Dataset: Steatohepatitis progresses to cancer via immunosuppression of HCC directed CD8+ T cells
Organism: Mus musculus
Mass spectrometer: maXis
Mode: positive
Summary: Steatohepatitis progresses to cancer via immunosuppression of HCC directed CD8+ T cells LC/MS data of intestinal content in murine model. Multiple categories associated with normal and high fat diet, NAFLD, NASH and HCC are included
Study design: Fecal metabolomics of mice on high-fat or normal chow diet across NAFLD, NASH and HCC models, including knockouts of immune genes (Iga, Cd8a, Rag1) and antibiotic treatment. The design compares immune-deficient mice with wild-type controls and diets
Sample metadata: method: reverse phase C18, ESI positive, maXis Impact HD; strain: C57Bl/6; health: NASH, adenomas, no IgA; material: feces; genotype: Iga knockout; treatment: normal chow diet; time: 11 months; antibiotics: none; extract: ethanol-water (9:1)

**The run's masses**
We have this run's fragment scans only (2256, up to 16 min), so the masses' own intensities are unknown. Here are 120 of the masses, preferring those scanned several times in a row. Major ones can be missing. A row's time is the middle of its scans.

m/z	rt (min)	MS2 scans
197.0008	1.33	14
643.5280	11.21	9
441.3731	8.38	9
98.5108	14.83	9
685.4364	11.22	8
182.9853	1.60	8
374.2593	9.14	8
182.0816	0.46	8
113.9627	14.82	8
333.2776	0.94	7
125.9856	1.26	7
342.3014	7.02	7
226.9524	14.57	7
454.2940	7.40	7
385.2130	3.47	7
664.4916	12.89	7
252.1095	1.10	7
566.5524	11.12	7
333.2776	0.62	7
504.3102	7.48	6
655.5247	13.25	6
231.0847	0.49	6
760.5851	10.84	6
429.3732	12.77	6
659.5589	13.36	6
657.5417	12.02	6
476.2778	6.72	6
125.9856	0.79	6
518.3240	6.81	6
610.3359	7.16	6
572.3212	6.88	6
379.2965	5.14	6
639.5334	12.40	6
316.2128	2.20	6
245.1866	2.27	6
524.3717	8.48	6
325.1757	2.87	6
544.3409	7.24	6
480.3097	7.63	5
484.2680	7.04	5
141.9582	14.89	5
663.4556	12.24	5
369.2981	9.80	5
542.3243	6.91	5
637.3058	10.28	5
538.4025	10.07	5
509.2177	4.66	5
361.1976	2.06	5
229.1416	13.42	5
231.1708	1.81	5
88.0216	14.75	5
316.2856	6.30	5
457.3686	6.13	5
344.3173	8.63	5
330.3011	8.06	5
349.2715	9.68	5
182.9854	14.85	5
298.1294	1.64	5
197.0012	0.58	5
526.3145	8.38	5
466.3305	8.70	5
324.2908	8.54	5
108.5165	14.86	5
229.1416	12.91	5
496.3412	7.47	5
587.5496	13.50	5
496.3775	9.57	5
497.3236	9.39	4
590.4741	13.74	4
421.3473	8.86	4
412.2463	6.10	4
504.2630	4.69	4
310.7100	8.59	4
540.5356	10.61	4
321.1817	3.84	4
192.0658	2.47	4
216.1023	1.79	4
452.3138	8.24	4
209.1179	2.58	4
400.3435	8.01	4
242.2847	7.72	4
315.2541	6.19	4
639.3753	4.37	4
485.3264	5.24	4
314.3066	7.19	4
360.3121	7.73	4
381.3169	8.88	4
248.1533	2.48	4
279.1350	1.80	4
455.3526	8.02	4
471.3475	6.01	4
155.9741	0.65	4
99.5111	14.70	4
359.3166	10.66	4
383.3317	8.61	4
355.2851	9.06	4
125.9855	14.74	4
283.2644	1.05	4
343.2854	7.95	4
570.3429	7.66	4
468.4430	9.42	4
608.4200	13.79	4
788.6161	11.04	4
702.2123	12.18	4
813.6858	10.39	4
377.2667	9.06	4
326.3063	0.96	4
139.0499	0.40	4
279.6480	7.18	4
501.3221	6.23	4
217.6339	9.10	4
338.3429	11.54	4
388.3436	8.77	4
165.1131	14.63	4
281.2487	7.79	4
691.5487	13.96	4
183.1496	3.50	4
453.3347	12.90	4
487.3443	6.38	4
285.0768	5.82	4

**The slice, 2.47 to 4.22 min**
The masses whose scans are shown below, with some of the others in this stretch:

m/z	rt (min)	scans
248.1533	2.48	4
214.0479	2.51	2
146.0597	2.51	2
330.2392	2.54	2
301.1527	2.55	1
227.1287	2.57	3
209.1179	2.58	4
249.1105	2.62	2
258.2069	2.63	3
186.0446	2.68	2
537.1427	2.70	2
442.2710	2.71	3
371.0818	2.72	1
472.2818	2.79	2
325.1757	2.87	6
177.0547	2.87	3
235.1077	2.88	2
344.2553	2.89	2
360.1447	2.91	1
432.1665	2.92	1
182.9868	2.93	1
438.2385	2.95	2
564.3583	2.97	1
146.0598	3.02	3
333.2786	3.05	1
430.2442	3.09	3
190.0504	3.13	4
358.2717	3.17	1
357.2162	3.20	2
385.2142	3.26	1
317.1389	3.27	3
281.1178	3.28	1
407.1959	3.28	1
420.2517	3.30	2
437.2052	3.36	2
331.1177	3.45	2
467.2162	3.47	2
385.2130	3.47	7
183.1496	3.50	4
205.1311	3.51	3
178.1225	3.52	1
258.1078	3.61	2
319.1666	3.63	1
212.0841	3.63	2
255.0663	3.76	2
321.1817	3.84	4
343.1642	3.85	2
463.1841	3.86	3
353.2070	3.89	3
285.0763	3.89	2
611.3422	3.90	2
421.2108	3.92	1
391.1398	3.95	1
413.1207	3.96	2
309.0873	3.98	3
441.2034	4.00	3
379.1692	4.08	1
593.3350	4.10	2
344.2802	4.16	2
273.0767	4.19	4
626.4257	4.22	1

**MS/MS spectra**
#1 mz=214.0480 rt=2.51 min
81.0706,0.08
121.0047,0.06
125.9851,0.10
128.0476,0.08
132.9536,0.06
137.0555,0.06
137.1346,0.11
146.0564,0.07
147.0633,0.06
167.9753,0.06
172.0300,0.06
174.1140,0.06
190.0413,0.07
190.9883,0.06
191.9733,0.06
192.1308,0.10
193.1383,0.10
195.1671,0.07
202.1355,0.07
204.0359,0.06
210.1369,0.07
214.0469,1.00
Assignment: Ion formula C10H9NNaO3+; adduct and structure open. Another ion of the same compound would help confirm this.

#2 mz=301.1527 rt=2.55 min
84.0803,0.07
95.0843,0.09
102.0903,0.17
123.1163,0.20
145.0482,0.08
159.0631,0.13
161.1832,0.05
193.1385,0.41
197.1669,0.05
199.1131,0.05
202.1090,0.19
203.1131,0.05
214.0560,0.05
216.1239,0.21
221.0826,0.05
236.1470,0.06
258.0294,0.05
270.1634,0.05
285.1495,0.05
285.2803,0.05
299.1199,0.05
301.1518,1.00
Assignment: Small ions: 123.1163 C9H15+, 84.0803 C5H10N+. Often a marker: 84.0803 (lysine or pipecolate immonium); isomers are possible.

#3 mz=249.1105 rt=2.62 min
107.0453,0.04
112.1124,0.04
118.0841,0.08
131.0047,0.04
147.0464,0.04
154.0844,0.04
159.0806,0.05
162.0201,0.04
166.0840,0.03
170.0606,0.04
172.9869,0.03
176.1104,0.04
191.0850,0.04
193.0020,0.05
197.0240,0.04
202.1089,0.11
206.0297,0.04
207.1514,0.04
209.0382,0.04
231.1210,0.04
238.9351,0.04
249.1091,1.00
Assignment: Ion formula C12H18NaO4+; adduct and structure open. Another ion of the same compound would help confirm this.

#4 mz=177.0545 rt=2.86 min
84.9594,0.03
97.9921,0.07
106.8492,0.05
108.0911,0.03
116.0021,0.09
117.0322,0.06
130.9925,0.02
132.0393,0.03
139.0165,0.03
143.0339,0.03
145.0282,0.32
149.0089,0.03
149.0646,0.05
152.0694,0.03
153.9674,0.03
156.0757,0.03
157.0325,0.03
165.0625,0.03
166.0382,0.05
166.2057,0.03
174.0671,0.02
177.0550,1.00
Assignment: Likely formula C10H8O3 ([M+H]+, ion C10H9O3+).

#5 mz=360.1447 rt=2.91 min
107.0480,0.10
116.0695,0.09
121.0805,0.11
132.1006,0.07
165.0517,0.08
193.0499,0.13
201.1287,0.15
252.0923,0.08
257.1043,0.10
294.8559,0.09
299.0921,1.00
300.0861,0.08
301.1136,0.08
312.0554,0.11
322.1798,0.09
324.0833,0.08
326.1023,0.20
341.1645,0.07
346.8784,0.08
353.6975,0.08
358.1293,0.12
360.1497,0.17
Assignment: Best ion formula, uncertain: C19H22NO6+.
Fragment ions: m/z 326.1023 C18H16NO5+ | m/z 300.0861 C16H14NO5+ (loss of C3H8O) | m/z 299.0921 C17H15O5+ (loss of C2H7NO) | m/z 201.1287 C14H17O+ | m/z 193.0499 C10H9O4+ | m/z 116.0695 C5H10NO2+ | m/z 107.0480 C7H7O+

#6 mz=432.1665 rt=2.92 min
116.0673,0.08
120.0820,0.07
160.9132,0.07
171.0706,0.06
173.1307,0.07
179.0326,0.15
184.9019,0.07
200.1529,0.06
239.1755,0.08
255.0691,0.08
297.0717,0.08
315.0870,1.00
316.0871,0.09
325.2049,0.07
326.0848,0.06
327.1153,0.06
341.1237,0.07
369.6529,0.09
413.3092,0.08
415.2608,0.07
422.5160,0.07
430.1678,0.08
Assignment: Best ion formula, uncertain: C22H26NO8+.
Fragment ions: m/z 341.1237 C16H21O8+ (loss of C6H5N) | m/z 326.0848 C14H16NO8+ | m/z 315.0870 C17H15O6+ | m/z 179.0326 C9H7O4+

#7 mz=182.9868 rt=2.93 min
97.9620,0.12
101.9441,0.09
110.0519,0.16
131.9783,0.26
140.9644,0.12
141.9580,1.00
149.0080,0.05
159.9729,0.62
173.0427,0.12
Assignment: Likely inorganic or metal-containing ion.

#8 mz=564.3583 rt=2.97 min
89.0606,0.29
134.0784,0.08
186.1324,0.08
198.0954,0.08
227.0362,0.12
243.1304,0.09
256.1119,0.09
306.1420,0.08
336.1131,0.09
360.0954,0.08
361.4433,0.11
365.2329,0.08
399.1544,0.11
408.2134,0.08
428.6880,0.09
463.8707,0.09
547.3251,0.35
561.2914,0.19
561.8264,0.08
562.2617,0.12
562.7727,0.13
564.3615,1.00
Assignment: Best ion formula, uncertain: C24H54NO13+. This scan alone may not settle the call.

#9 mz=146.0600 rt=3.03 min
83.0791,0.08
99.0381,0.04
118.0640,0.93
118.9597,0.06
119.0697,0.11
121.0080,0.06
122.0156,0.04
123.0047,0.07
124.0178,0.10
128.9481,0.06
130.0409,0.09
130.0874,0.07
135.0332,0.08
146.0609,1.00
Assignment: Ion formula C9H8NO+; adduct and structure open. This scan alone may not settle the call.
Fragment ions: m/z 146.0609 precursor | m/z 118.0640 C8H8N+ (loss of CO)

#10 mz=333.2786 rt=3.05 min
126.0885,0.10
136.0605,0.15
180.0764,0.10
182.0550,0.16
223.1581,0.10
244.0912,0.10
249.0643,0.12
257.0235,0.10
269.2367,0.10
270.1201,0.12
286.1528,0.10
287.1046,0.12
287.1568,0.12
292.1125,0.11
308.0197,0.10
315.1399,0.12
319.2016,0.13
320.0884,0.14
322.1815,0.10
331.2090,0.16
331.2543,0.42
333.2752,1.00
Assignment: Best ion formula, uncertain: C20H38NaO2+. Another ion of the same compound would help confirm this. Some main peaks are unassigned, so the spectrum may be mixed.

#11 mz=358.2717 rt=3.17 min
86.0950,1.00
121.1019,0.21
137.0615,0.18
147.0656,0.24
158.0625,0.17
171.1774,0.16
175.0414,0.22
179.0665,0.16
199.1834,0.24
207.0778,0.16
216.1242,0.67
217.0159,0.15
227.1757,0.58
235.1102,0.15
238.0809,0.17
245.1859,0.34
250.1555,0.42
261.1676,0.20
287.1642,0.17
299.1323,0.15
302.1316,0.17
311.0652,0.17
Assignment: Best ion formula, uncertain: C18H36N3O4+. This scan alone may not settle the call.

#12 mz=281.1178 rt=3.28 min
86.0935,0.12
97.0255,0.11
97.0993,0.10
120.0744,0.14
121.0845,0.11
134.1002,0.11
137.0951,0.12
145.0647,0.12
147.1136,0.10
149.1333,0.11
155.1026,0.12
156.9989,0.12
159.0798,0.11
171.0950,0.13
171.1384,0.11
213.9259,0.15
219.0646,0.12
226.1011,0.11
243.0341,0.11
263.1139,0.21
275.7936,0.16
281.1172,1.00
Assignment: Best ion formula, uncertain: C18H17O3+. This scan alone may not settle the call.

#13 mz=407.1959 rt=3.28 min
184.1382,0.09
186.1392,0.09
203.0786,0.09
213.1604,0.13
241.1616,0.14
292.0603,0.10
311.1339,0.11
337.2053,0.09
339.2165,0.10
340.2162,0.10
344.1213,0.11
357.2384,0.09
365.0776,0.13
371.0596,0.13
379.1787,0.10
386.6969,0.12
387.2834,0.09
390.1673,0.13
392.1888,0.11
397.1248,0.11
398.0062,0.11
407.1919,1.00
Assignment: Best ion formula, uncertain: C22H28N2NaO4+. Another ion of the same compound would help confirm this.

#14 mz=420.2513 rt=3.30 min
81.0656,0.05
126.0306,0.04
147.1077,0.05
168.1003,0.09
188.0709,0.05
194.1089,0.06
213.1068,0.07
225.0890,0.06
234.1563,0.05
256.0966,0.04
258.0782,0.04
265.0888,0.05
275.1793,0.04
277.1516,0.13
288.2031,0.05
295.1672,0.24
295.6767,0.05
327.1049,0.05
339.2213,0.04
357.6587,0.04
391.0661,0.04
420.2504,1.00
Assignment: No confident match or formula.

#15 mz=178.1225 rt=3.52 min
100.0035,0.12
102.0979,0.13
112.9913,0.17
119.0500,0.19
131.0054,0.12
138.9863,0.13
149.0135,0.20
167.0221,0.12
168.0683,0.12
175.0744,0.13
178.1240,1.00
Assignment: Best ion formula, uncertain: C11H16NO+.

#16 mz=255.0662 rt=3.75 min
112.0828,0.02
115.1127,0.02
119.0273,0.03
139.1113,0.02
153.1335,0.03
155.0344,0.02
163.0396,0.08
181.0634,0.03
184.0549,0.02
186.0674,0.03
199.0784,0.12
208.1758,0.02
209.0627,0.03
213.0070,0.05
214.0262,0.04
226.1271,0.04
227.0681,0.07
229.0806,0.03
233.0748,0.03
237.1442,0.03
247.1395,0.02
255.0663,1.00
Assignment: Best ion formula, uncertain: C15H11O4+.

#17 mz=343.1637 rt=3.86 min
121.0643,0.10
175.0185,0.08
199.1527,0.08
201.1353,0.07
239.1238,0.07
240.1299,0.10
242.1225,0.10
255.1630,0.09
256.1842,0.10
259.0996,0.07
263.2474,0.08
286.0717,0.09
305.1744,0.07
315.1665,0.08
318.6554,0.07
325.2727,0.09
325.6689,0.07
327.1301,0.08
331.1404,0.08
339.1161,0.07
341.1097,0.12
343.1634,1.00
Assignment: Best ion formula, uncertain: C19H23N2O4+. This scan alone may not settle the call.

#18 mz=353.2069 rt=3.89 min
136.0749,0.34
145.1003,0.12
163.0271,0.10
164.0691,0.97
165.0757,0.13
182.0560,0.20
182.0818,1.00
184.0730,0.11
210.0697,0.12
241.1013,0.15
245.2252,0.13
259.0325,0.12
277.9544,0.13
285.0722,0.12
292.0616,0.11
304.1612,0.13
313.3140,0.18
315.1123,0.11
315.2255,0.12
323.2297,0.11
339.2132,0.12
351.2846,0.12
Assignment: Best ion formula, uncertain: C18H29N2O5+.

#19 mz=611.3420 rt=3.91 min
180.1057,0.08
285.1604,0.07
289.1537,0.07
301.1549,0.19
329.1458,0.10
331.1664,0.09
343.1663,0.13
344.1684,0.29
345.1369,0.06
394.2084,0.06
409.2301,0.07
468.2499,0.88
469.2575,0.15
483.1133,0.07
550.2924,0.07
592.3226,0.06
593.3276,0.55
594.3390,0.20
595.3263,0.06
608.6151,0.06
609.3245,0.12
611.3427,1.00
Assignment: Likely formula C33H46N4O7 ([M+H]+, ion C33H47N4O7+). This scan alone may not settle the call.
Fragment ions: m/z 611.3427 precursor | m/z 594.3390 C33H46N4O6+• | m/z 550.2924 C31H40N3O6+ (loss of C2H7NO) | m/z 469.2575 C28H37O6+ | m/z 343.1663 C19H23N2O4+ | m/z 331.1664 C18H23N2O4+ | m/z 329.1458 C13H21N4O6+ | m/z 301.1549 C17H21N2O3+ | m/z 289.1537 C16H21N2O3+ | m/z 285.1604 C17H21N2O2+

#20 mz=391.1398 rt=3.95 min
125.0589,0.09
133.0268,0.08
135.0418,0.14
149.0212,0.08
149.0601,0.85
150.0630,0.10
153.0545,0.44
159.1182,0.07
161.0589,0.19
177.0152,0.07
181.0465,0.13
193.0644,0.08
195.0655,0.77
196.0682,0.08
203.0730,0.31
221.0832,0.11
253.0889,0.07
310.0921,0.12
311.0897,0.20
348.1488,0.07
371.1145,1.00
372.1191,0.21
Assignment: Likely formula C20H22O8 ([M+H]+, ion C20H23O8+).
Fragment ions: m/z 311.0897 C18H15O5+ | m/z 195.0655 C10H11O4+ | m/z 193.0644 C14H9O+ | m/z 161.0589 C10H9O2+ | m/z 153.0545 C8H9O3+ | m/z 149.0601 C9H9O2+ | m/z 125.0589 C7H9O2+

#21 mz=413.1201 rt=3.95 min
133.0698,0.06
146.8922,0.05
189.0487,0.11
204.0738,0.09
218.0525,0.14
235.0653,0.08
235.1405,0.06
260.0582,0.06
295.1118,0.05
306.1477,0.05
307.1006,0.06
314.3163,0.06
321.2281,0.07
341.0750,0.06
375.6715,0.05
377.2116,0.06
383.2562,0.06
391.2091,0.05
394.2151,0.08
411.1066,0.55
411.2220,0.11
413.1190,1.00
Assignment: Appears at about the same time as scan 20, and the two masses fit one molecule, C20H22O8, as [M+H]+ there and [M+Na]+ here. That would make the ion C20H22NaO8+.

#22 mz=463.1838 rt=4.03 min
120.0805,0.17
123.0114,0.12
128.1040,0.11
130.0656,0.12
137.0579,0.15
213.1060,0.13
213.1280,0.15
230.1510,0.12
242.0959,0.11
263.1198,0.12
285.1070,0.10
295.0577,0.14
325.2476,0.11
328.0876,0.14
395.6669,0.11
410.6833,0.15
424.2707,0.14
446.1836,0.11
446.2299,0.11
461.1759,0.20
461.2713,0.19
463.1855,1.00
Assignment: Ion formula C24H28N2NaO6+; adduct and structure open. Another ion of the same compound would help confirm this.
Fragment ions: m/z 463.1855 precursor | m/z 446.1836 C24H27N2NaO5+• | m/z 295.0577 C15H12NaO5+ | m/z 263.1198 C8H20N2NaO6+ | m/z 242.0959 C18H12N+ | m/z 230.1510 C13H21NNaO+ | m/z 213.1280 C15H17O+ | m/z 137.0579 C6H10NaO2+ | m/z 130.0656 C9H8N+ | m/z 120.0805 C8H10N+

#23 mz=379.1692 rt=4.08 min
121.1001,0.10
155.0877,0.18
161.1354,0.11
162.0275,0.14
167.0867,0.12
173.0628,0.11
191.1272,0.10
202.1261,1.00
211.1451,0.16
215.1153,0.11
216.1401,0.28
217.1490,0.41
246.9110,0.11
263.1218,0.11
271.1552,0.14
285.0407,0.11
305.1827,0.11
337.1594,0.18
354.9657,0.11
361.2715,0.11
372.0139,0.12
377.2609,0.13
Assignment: Candidate ion formulas, none certain: C19H27N2O4S+, score 0.16. Mass differences fit C2H2O to 337.1594.

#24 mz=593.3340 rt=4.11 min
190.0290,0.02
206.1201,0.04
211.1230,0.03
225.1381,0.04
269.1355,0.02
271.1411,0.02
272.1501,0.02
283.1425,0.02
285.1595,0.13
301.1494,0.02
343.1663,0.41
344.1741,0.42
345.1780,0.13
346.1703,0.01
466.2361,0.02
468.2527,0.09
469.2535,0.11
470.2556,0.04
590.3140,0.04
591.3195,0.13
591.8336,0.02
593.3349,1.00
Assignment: Likely formula C33H44N4O6 ([M+H]+, ion C33H45N4O6+). Likely class: Tetrapyrroles and derivatives.
Candidates for C33H44N4O6 [M+H]+, with the chance of each: CCC1=C(C)C(=O)NC1CC1=NC(=Cc2[nH]c(CC3NC(=O)C(CC)C3C)c(C)c2CCC(=O)O)C(CCC(=O)O)=C1C (in silico): 0.12 | CCC=C(C)C(Cc1[nH]c(C=C2N=C(CC3NC(=O)C(C)=C3CC)C(C)=C2CCC(=O)O)c(CCC(=O)O)c1C)NC=O: 0.04 | not listed: 0.84
Fragment ions: m/z 593.3349 precursor | m/z 469.2535 C26H35N3O5+• | m/z 468.2527 C31H34NO3+ | m/z 344.1741 C22H22N3O+ | m/z 343.1663 C19H23N2O4+ | m/z 301.1494 C12H21N4O5+ | m/z 285.1595 C17H21N2O2+ | m/z 283.1425 C17H19N2O2+ | m/z 271.1411 C11H19N4O4+ | m/z 225.1381 C15H17N2+ | m/z 211.1230 C14H15N2+

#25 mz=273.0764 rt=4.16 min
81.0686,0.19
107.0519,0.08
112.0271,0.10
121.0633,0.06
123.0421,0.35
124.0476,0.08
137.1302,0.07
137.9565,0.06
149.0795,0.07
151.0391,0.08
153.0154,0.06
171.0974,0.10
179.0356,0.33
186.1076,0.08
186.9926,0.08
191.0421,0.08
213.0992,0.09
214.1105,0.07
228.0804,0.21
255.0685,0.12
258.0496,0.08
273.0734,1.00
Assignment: Ion formula C15H13O5+; adduct and structure open. This scan alone may not settle the call.

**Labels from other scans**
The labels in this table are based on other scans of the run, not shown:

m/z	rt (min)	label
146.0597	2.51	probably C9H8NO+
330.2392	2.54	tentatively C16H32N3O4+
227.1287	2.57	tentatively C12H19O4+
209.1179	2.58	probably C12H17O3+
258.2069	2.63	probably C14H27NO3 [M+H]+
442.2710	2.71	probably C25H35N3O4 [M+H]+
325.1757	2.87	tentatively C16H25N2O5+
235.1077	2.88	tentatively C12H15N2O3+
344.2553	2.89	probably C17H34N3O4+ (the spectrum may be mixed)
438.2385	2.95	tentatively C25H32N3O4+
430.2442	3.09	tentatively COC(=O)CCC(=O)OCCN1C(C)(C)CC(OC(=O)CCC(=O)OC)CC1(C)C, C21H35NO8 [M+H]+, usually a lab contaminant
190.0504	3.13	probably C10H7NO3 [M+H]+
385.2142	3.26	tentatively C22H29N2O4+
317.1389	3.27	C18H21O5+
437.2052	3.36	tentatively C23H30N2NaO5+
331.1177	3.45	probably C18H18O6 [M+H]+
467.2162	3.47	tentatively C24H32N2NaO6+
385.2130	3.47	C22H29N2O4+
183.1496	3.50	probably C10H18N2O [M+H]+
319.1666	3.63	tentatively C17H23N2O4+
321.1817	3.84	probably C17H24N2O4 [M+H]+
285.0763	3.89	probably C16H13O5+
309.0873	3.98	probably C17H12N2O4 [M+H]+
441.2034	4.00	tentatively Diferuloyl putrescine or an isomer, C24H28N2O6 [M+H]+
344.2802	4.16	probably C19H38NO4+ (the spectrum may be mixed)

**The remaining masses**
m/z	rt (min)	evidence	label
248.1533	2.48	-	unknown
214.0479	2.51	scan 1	probably C10H9NNaO3+
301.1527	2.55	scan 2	unknown
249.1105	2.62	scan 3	probably C12H18NaO4+
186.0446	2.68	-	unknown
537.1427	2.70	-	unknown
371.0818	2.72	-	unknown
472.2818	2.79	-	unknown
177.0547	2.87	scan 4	probably C10H8O3 [M+H]+
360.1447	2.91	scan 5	tentatively C19H22NO6+
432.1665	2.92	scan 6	tentatively C22H26NO8+
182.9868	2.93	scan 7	probably an inorganic or metal-containing ion
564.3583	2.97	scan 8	tentatively C24H54NO13+
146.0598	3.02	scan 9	probably C9H8NO+
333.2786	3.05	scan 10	tentatively C20H38NaO2+ (the spectrum may be mixed)
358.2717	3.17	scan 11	tentatively C18H36N3O4+
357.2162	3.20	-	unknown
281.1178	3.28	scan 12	tentatively C18H17O3+
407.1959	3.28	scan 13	tentatively C22H28N2NaO4+
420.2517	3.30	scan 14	unknown
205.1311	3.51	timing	probably [M+Na]+ of the molecule that gives 183.1496 (C10H18N2O)
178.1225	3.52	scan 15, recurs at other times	tentatively C11H16NO+ (perhaps background, or a peak's tail)
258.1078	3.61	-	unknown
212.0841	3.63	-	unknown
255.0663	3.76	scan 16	tentatively C15H11O4+
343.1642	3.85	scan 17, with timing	tentatively C19H23N2O4+, though it may just be [M+Na]+ of the molecule that gives 321.1817 (C17H24N2O4)
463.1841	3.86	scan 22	probably C24H28N2NaO6+
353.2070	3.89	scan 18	tentatively C18H29N2O5+
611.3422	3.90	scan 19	probably C33H46N4O7 [M+H]+
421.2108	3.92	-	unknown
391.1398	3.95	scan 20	probably C20H22O8 [M+H]+
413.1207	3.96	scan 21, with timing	probably [M+Na]+ of the molecule that gives 391.1398 (C20H22O8)
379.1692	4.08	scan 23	unknown
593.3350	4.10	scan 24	probably C33H44N4O6 [M+H]+
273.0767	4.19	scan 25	probably C15H13O5+
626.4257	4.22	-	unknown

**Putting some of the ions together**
- At 3.50 min, 2 masses probably come from one molecule, C10H18N2O: 183.1496 [M+H]+ and 205.1311 [M+Na]+.
- At 3.95 min, 2 masses probably come from one molecule, C20H22O8: 391.1398 [M+H]+ and 413.1207 [M+Na]+.